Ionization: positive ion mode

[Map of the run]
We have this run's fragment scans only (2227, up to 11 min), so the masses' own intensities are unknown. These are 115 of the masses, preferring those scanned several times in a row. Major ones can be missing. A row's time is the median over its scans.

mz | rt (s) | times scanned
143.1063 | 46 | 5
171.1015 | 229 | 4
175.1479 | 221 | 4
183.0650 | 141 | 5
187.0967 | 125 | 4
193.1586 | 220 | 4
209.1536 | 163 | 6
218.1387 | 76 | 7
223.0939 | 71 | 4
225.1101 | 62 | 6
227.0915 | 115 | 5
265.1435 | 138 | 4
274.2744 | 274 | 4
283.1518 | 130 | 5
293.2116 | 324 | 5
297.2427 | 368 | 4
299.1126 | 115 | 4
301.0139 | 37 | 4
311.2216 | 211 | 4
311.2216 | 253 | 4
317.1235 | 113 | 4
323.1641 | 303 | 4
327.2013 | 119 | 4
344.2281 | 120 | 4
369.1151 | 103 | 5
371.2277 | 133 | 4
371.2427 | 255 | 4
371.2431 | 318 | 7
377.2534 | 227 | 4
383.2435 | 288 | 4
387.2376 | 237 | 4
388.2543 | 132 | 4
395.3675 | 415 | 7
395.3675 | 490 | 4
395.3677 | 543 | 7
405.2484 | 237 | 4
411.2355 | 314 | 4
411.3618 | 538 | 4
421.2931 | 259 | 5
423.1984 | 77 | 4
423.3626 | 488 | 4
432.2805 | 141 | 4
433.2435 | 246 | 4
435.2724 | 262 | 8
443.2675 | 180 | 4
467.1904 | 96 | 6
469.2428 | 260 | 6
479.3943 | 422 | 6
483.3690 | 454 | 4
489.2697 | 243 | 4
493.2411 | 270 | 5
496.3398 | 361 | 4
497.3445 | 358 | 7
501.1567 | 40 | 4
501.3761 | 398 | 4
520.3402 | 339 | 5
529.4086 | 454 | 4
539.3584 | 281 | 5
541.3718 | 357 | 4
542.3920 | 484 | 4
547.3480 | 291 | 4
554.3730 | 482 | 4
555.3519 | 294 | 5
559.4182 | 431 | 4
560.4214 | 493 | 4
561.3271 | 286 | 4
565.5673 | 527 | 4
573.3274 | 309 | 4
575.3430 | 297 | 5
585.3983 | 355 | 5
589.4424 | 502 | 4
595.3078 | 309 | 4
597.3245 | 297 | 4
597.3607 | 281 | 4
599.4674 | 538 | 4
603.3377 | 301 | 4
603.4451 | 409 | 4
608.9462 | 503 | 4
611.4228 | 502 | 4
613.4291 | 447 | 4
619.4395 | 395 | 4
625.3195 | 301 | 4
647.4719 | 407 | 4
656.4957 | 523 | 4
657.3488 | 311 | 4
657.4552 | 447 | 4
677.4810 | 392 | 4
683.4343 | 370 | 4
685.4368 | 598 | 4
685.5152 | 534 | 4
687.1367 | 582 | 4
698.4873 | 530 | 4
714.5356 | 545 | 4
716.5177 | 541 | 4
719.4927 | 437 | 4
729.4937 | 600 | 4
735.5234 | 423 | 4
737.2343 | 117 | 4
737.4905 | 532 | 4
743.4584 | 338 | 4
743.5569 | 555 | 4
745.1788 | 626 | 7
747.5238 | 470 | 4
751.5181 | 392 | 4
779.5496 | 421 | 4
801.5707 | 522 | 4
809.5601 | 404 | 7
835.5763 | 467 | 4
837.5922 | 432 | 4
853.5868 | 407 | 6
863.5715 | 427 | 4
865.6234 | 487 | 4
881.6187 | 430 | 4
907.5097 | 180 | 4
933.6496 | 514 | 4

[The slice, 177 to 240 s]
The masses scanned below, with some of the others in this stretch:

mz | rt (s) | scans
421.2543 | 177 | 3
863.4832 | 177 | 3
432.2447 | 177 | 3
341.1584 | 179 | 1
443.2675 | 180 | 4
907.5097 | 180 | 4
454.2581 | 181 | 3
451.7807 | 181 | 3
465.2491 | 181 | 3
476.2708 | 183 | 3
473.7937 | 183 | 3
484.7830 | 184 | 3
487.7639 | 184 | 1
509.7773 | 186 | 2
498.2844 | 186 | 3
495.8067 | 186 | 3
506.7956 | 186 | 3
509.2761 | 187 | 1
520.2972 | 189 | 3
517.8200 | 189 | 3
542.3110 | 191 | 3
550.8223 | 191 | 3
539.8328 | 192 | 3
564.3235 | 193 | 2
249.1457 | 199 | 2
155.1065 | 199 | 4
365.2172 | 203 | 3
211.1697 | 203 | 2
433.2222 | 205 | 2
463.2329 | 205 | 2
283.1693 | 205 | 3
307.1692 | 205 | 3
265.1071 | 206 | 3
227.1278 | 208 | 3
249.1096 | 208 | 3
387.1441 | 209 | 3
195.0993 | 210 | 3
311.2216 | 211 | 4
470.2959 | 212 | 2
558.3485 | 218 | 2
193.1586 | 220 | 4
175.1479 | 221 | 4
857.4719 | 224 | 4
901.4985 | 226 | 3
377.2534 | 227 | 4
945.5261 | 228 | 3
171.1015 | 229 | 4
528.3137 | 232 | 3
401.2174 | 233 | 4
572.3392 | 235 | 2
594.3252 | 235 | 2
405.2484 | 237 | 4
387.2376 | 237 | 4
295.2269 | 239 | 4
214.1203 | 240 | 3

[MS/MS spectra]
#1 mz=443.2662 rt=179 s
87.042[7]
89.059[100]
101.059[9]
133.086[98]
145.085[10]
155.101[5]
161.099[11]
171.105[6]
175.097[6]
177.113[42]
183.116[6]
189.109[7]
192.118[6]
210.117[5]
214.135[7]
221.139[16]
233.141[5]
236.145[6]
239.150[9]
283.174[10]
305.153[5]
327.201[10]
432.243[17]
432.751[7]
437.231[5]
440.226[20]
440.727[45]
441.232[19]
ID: Low-mass fragments fit 145.085 C7H13O3+, 133.086 C6H13O3+, 101.059 C5H9O2+. Commonly read as 133.086 (polyethylene glycol unit), though other structures fit.

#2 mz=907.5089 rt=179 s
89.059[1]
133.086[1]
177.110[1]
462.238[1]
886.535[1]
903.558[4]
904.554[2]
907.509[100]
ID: Low-mass fragments fit 133.086 C6H13O3+, 89.059 C4H9O2+. Commonly read as 133.086 (polyethylene glycol unit), 89.059 (polyethylene glycol unit), though other structures fit.

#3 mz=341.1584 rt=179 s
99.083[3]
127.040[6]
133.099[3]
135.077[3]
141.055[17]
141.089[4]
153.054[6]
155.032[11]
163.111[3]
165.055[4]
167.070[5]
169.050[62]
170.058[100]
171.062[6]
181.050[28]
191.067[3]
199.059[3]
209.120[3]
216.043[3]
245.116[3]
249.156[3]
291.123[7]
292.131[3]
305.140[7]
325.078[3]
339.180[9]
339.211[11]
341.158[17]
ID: Likely formula C17H24O7 ([M+H]+, ion C17H25O7+). (p = 0.82).
Annotated peaks: 141.055: C7H9O3+ | 153.054: C8H9O3+ | 167.070: C9H11O3+ | 169.050: C8H9O4+ | 170.058: C8H10O4+• | 291.123: C16H19O5+ | 341.158: C17H25O7+ (precursor)

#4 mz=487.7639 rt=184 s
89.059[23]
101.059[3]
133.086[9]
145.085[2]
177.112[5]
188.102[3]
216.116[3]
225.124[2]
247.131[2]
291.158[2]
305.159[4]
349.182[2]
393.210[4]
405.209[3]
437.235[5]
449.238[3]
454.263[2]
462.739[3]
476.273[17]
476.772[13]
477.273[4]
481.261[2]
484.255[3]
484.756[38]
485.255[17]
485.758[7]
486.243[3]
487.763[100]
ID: Low-mass fragments fit 133.086 C6H13O3+, 101.059 C5H9O2+, 89.059 C4H9O2+. Commonly read as 133.086 (polyethylene glycol unit), 89.059 (polyethylene glycol unit), though other structures fit.

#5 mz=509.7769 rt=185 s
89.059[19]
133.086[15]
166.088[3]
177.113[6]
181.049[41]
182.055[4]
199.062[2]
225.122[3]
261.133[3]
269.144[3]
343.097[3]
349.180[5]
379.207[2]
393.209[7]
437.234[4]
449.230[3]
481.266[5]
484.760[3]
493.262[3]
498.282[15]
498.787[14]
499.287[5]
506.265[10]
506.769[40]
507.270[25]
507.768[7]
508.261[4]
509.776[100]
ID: Low-mass fragments fit 133.086 C6H13O3+, 89.059 C4H9O2+. Commonly read as 133.086 (polyethylene glycol unit), 89.059 (polyethylene glycol unit), though other structures fit.

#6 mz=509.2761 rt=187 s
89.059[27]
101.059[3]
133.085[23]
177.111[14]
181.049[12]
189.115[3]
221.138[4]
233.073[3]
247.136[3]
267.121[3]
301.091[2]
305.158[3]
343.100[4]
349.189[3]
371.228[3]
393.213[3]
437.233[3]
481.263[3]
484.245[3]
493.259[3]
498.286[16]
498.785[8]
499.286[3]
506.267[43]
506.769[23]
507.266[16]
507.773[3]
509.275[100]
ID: Low-mass fragments fit 133.085 C6H13O3+, 89.059 C4H9O2+. Commonly read as 133.085 (polyethylene glycol unit), 89.059 (polyethylene glycol unit), though other structures fit.

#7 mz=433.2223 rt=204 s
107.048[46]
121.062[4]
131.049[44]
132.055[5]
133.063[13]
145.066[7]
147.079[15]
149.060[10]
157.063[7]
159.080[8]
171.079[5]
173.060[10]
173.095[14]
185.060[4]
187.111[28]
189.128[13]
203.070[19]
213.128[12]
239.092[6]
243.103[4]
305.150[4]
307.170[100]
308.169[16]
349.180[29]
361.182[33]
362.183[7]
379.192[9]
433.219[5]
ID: Likely formula C24H32O7 ([M+H]+, ion C24H33O7+). (p = 0.99).
Annotated peaks: 107.048: C7H7O+ | 131.049: C9H7O+ | 149.060: C9H9O2+ | 159.080: C11H11O+ | 171.079: C12H11O+ | 173.060: C11H9O2+ | 173.095: C12H13O+ | 187.111: C13H15O+ | 189.128: C13H17O+ | 203.070: C12H11O3+ | 239.092: C12H15O5+ | 307.170: C21H23O2+ | 433.219: C24H33O7+ (precursor)

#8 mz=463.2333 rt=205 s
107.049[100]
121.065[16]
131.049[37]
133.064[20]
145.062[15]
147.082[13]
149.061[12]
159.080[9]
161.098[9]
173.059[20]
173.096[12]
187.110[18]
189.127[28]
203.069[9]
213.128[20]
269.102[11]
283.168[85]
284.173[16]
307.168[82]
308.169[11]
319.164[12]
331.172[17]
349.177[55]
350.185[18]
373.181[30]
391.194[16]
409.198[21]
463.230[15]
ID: Likely formula C25H34O8 ([M+H]+, ion C25H35O8+). (p = 0.97).
Annotated peaks: 107.049: C7H7O+ | 121.065: C8H9O+ | 131.049: C9H7O+ | 133.064: C9H9O+ | 159.080: C11H11O+ | 173.059: C11H9O2+ | 173.096: C12H13O+ | 189.127: C13H17O+ | 203.069: C12H11O3+ | 213.128: C15H17O+ | 269.102: C13H17O6+ | 283.168: C19H23O2+ | 463.230: C25H35O8+ (precursor)
Chance of each structure for C25H34O8 [M+H]+: 10% OCC1OC(OC(CCCCc2ccc(O)cc2)CCc2ccc(O)cc2)C(O)C(O)C1O | 90% not listed

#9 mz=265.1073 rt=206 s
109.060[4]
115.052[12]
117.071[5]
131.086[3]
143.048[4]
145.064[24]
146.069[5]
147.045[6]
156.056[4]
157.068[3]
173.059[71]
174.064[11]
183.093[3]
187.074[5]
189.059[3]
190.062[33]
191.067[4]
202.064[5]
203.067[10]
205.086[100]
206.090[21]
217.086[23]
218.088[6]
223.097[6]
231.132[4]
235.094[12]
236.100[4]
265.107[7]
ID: The ion is C14H17O5+. (p = 1.00).
Annotated peaks: 145.064: C10H9O+ | 173.059: C11H9O2+ | 187.074: C12H11O2+ | 190.062: C11H10O3+• | 205.086: C12H13O3+ | 217.086: C13H13O3+ | 265.107: C14H17O5+ (precursor)

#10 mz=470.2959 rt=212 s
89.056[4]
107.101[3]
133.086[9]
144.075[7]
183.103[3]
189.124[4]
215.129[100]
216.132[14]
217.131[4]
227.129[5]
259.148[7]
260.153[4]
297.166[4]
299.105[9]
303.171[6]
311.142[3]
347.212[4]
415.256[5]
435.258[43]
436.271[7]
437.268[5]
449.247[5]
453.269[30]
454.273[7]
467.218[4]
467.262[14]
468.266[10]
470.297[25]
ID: The ion is C21H44NO10+. (p = 0.96).
Annotated peaks: 133.086: C6H13O3+ | 215.129: C14H17NO+• | 435.258: C21H39O9+ | 453.269: C21H41O10+ | 470.297: C21H44NO10+ (precursor)

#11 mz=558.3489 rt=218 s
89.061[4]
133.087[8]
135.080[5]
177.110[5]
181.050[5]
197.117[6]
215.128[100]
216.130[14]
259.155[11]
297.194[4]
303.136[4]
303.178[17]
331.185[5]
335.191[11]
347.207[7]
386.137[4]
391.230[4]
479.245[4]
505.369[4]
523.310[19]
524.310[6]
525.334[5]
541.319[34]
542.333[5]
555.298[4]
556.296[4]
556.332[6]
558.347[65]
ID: Likely formula C25H48O12 ([M+NH4]+, ion C25H52NO12+). (p = 0.94).
Annotated peaks: 135.080: C9H11O+ | 181.050: C9H9O4+ | 197.117: C11H17O3+ | 215.128: C11H19O4+ | 259.155: C16H21NO2+• | 523.310: C25H47O11+ | 541.319: C25H49O12+ | 558.347: C25H52NO12+ (precursor)
Chance of each structure for C25H48O12 [M+NH4]+: 15% O=C(O)CCCCCCCC(=O)OCCOCCOCCOCCOCCOCCOCCOCCO (in silico) | 6% O=C(CCCCCCCC(=O)OCCOCCOCCOCCO)OCCOCCOCCOCCO (in silico) | 79% not listed

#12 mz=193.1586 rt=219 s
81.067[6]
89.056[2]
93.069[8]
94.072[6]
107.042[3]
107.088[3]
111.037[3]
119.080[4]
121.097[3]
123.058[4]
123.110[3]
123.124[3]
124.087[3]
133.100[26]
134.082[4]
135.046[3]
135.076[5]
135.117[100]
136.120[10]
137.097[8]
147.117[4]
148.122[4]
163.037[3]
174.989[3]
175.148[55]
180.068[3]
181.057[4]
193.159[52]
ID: The ion is C13H21O+. (p = 0.98).
Annotated peaks: 93.069: C7H9+ | 133.100: C10H13+ | 135.117: C10H15+ | 147.117: C11H15+ | 175.148: C13H19+ | 193.159: C13H21O+ (precursor)
Chance of each structure for C13H20O [M+H]+: 44% Ionone, CC(=O)C=CC1C(C)=CCCC1(C)C | 5% 1-(3-methyl-6-prop-1-en-2-ylcyclohex-2-en-1-yl)propan-2-one, C=C(C)C1CCC(C)=CC1CC(C)=O | 51% not listed

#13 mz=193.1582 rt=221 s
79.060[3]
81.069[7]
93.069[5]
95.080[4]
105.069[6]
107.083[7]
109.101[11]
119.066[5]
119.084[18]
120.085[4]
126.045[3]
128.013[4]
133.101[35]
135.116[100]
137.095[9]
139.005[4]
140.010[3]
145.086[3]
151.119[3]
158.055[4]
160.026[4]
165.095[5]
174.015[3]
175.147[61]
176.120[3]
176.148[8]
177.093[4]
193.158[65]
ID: The ion is C13H21O+. (p = 0.98).
Annotated peaks: 81.069: C6H9+ | 93.069: C7H9+ | 109.101: C8H13+ | 119.084: C9H11+ | 133.101: C10H13+ | 135.116: C10H15+ | 137.095: C9H13O+ | 175.147: C13H19+ | 193.158: C13H21O+ (precursor)
Chance of each structure for C13H20O [M+H]+: 44% Ionone, CC(=O)C=CC1C(C)=CCCC1(C)C | 5% 1-(3-methyl-6-prop-1-en-2-ylcyclohex-2-en-1-yl)propan-2-one, C=C(C)C1CCC(C)=CC1CC(C)=O | 51% not listed

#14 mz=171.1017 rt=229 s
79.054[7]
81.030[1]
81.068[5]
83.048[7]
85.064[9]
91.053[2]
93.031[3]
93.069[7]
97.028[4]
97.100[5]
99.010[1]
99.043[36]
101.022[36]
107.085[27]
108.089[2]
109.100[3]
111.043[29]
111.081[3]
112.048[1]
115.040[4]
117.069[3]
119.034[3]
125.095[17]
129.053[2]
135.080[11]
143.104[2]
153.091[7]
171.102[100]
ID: The ion is C9H15O3+. (p = 1.00).
Annotated peaks: 79.054: C6H7+ | 83.048: C5H7O+ | 85.064: C5H9O+ | 93.069: C7H9+ | 97.028: C5H5O2+ | 99.043: C5H7O2+ | 101.022: C4H5O3+ | 107.085: C8H11+ | 109.100: C8H13+ | 111.043: C6H7O2+ | 117.069: C9H9+ | 125.095: C8H13O+ | 135.080: C9H11O+ | 153.091: C9H13O2+ | 171.102: C9H15O3+ (precursor)

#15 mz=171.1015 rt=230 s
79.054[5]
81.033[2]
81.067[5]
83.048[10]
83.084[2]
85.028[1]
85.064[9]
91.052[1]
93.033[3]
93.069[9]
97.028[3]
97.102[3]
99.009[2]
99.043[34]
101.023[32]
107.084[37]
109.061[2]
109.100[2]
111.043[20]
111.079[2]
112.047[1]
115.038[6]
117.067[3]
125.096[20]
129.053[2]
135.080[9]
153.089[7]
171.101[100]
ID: Likely formula C9H14O3 ([M+H]+, ion C9H15O3+). (p = 0.95).
Annotated peaks: 79.054: C6H7+ | 81.033: C5H5O+ | 85.064: C5H9O+ | 93.033: C6H5O+ | 93.069: C7H9+ | 97.028: C5H5O2+ | 97.102: C7H13+ | 99.043: C5H7O2+ | 101.023: C4H5O3+ | 107.084: C8H11+ | 109.100: C8H13+ | 111.043: C6H7O2+ | 111.079: C7H11O+ | 115.038: C5H7O3+ | 125.096: C8H13O+ | 135.080: C9H11O+ | 171.101: C9H15O3+ (precursor)

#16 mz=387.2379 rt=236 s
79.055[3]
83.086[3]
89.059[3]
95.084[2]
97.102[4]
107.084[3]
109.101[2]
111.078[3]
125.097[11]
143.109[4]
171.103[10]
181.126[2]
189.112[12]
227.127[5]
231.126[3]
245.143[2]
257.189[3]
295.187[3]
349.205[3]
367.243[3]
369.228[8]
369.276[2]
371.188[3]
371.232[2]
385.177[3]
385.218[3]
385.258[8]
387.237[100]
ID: Tentative composition C20H35O7+.

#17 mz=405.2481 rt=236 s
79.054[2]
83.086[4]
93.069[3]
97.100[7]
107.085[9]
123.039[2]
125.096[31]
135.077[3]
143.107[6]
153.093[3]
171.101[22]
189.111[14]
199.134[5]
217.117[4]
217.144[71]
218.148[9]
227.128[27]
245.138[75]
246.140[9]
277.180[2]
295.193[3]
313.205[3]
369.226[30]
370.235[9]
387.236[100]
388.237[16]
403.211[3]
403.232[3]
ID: Tentative composition C20H37O8+.
Annotated peaks: 83.086: C6H11+ | 97.100: C7H13+ | 107.085: C8H11+ | 125.096: C8H13O+ | 143.107: C8H15O2+ | 171.101: C9H15O3+ | 189.111: C9H17O4+ | 227.128: C12H19O4+ | 245.138: C12H21O5+ | 369.226: C20H33O6+ | 387.236: C20H35O7+

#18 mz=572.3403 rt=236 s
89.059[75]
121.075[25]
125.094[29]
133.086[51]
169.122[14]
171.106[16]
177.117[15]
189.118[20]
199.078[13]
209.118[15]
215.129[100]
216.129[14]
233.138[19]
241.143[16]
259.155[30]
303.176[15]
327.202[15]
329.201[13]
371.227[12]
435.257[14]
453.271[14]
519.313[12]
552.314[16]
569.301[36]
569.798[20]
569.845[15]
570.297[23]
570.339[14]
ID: [M+H]+ of C24H49N3O12; best candidate, uncertain: [N-]=[N+]=NCCOCCOCCOCCOCCOCCOCCOCCOCCOCCOCCOCCO. A better scan would help confirm this. (p = 0.67).
Annotated peaks: 89.059: C4H9O2+ | 133.086: C6H13O3+ | 169.122: C10H17O2+ | 215.129: C14H17NO+• | 233.138: C11H21O5+ | 241.143: C13H21O4+ | 259.155: C16H21NO2+• | 371.227: C16H35O9+ | 435.257: C21H39O9+ | 519.313: C21H47N2O12+
Chance of each structure for C24H49N3O12 [M+H]+: 67% [N-]=[N+]=NCCOCCOCCOCCOCCOCCOCCOCCOCCOCCOCCOCCO | 33% not listed

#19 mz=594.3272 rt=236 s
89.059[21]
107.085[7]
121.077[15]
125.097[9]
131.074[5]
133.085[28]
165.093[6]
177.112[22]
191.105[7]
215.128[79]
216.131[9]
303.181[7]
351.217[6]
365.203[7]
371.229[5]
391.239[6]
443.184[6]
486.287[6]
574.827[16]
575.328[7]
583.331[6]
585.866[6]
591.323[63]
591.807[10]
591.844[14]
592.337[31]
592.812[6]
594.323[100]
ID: Tentative composition C30H45N5NaO6+. The call may need more than this one scan.

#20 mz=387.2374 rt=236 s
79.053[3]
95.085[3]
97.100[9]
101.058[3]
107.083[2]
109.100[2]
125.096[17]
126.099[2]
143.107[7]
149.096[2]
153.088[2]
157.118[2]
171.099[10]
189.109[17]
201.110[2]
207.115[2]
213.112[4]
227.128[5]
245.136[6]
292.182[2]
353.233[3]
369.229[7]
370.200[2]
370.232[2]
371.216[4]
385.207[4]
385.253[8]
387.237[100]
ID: Tentative composition C20H35O7+.

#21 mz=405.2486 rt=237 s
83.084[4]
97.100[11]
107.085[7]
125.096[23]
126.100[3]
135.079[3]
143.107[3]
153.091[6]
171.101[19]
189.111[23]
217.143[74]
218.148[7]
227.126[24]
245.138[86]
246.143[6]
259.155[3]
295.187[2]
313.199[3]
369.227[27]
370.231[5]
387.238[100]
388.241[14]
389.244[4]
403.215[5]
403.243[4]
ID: Tentative composition C20H37O8+.
Annotated peaks: 97.100: C7H13+ | 107.085: C8H11+ | 125.096: C8H13O+ | 153.091: C9H13O2+ | 171.101: C9H15O3+ | 189.111: C9H17O4+ | 217.143: C11H21O4+ | 245.138: C12H21O5+ | 369.227: C20H33O6+ | 387.238: C20H35O7+

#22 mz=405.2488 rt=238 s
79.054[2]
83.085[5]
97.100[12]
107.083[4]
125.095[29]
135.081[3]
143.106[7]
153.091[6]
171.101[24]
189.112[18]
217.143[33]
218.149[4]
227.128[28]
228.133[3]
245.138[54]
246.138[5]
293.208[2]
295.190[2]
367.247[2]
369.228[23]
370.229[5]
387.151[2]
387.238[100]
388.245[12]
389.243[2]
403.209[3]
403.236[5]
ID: Tentative composition C20H37O8+.
Annotated peaks: 83.085: C6H11+ | 125.095: C8H13O+ | 143.106: C8H15O2+ | 153.091: C9H13O2+ | 171.101: C9H15O3+ | 189.112: C9H17O4+ | 217.143: C11H21O4+ | 227.128: C12H19O4+ | 245.138: C12H21O5+ | 387.238: C20H35O7+

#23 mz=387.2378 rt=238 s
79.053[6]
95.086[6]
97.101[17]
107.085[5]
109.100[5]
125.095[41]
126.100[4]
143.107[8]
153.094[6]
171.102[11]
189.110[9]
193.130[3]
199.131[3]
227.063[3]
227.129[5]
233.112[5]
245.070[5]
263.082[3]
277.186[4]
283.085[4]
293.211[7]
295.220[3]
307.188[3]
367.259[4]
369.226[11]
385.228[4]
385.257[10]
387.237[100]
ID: Tentative composition C20H35O7+.

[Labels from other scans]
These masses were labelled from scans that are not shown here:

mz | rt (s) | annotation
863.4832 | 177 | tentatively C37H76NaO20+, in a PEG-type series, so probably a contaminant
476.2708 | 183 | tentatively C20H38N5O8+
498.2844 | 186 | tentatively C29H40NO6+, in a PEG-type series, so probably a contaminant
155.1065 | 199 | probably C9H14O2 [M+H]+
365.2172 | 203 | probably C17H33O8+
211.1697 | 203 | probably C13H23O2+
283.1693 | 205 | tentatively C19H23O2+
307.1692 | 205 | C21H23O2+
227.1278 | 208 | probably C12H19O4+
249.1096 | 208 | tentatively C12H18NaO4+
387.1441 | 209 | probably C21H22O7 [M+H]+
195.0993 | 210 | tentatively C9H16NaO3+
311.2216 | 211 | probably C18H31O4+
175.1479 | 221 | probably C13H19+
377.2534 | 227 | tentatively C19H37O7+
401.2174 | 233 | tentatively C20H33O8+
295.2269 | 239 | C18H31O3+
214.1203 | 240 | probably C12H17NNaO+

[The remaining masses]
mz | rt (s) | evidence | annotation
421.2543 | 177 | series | probably an ethoxylated polymer, one of a series with steps of C2H4O
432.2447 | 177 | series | probably an ethoxylated polymer, one of a series with steps of C2H4O
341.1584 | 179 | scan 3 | probably C17H24O7 [M+H]+
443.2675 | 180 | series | probably an ethoxylated polymer, one of a series with steps of C2H4O
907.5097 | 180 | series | probably an ethoxylated polymer, one of a series with steps of C2H4O
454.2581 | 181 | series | probably an ethoxylated polymer, one of a series with steps of C2H4O
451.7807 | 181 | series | probably an ethoxylated polymer, one of a series with steps of C2H4O
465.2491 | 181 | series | probably an ethoxylated polymer, one of a series with steps of C2H4O
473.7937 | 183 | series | probably an ethoxylated polymer, one of a series with steps of C2H4O
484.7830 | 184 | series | probably an ethoxylated polymer, one of a series with steps of C2H4O
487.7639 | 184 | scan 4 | not assigned
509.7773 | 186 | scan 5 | not assigned
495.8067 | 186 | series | probably an ethoxylated polymer, one of a series with steps of C2H4O
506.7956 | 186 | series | probably an ethoxylated polymer, one of a series with steps of C2H4O
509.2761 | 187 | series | probably an ethoxylated polymer, one of a series with steps of C2H4O
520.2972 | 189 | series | probably an ethoxylated polymer, one of a series with steps of C2H4O
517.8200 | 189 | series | probably an ethoxylated polymer, one of a series with steps of C2H4O
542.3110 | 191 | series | probably an ethoxylated polymer, one of a series with steps of C2H4O
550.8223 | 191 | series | probably an ethoxylated polymer, one of a series with steps of C2H4O
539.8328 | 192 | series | probably an ethoxylated polymer, one of a series with steps of C2H4O
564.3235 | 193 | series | probably an ethoxylated polymer, one of a series with steps of C2H4O
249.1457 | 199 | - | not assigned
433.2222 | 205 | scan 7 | probably C24H32O7 [M+H]+
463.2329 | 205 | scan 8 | probably C25H34O8 [M+H]+
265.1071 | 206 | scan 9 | C14H17O5+
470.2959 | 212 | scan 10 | C21H44NO10+, in a PEG-type series, so probably a contaminant
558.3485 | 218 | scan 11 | probably C25H48O12 [M+NH4]+, in a PEG-type series, so probably a contaminant
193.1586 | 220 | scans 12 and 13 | C13H21O+
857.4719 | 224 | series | probably an ethoxylated polymer, one of a series with steps of C2H4O
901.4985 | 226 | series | probably an ethoxylated polymer, one of a series with steps of C2H4O
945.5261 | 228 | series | probably an ethoxylated polymer, one of a series with steps of C2H4O
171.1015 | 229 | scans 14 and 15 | probably C9H14O3 [M+H]+
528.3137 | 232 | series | probably an ethoxylated polymer, one of a series with steps of C2H4O
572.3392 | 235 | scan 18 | tentatively [N-]=[N+]=NCCOCCOCCOCCOCCOCCOCCOCCOCCOCCOCCOCCO, C24H49N3O12 [M+H]+, usually a lab contaminant
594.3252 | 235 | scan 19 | tentatively C30H45N5NaO6+
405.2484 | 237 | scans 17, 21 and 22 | tentatively C20H37O8+
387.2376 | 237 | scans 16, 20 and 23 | tentatively C20H35O7+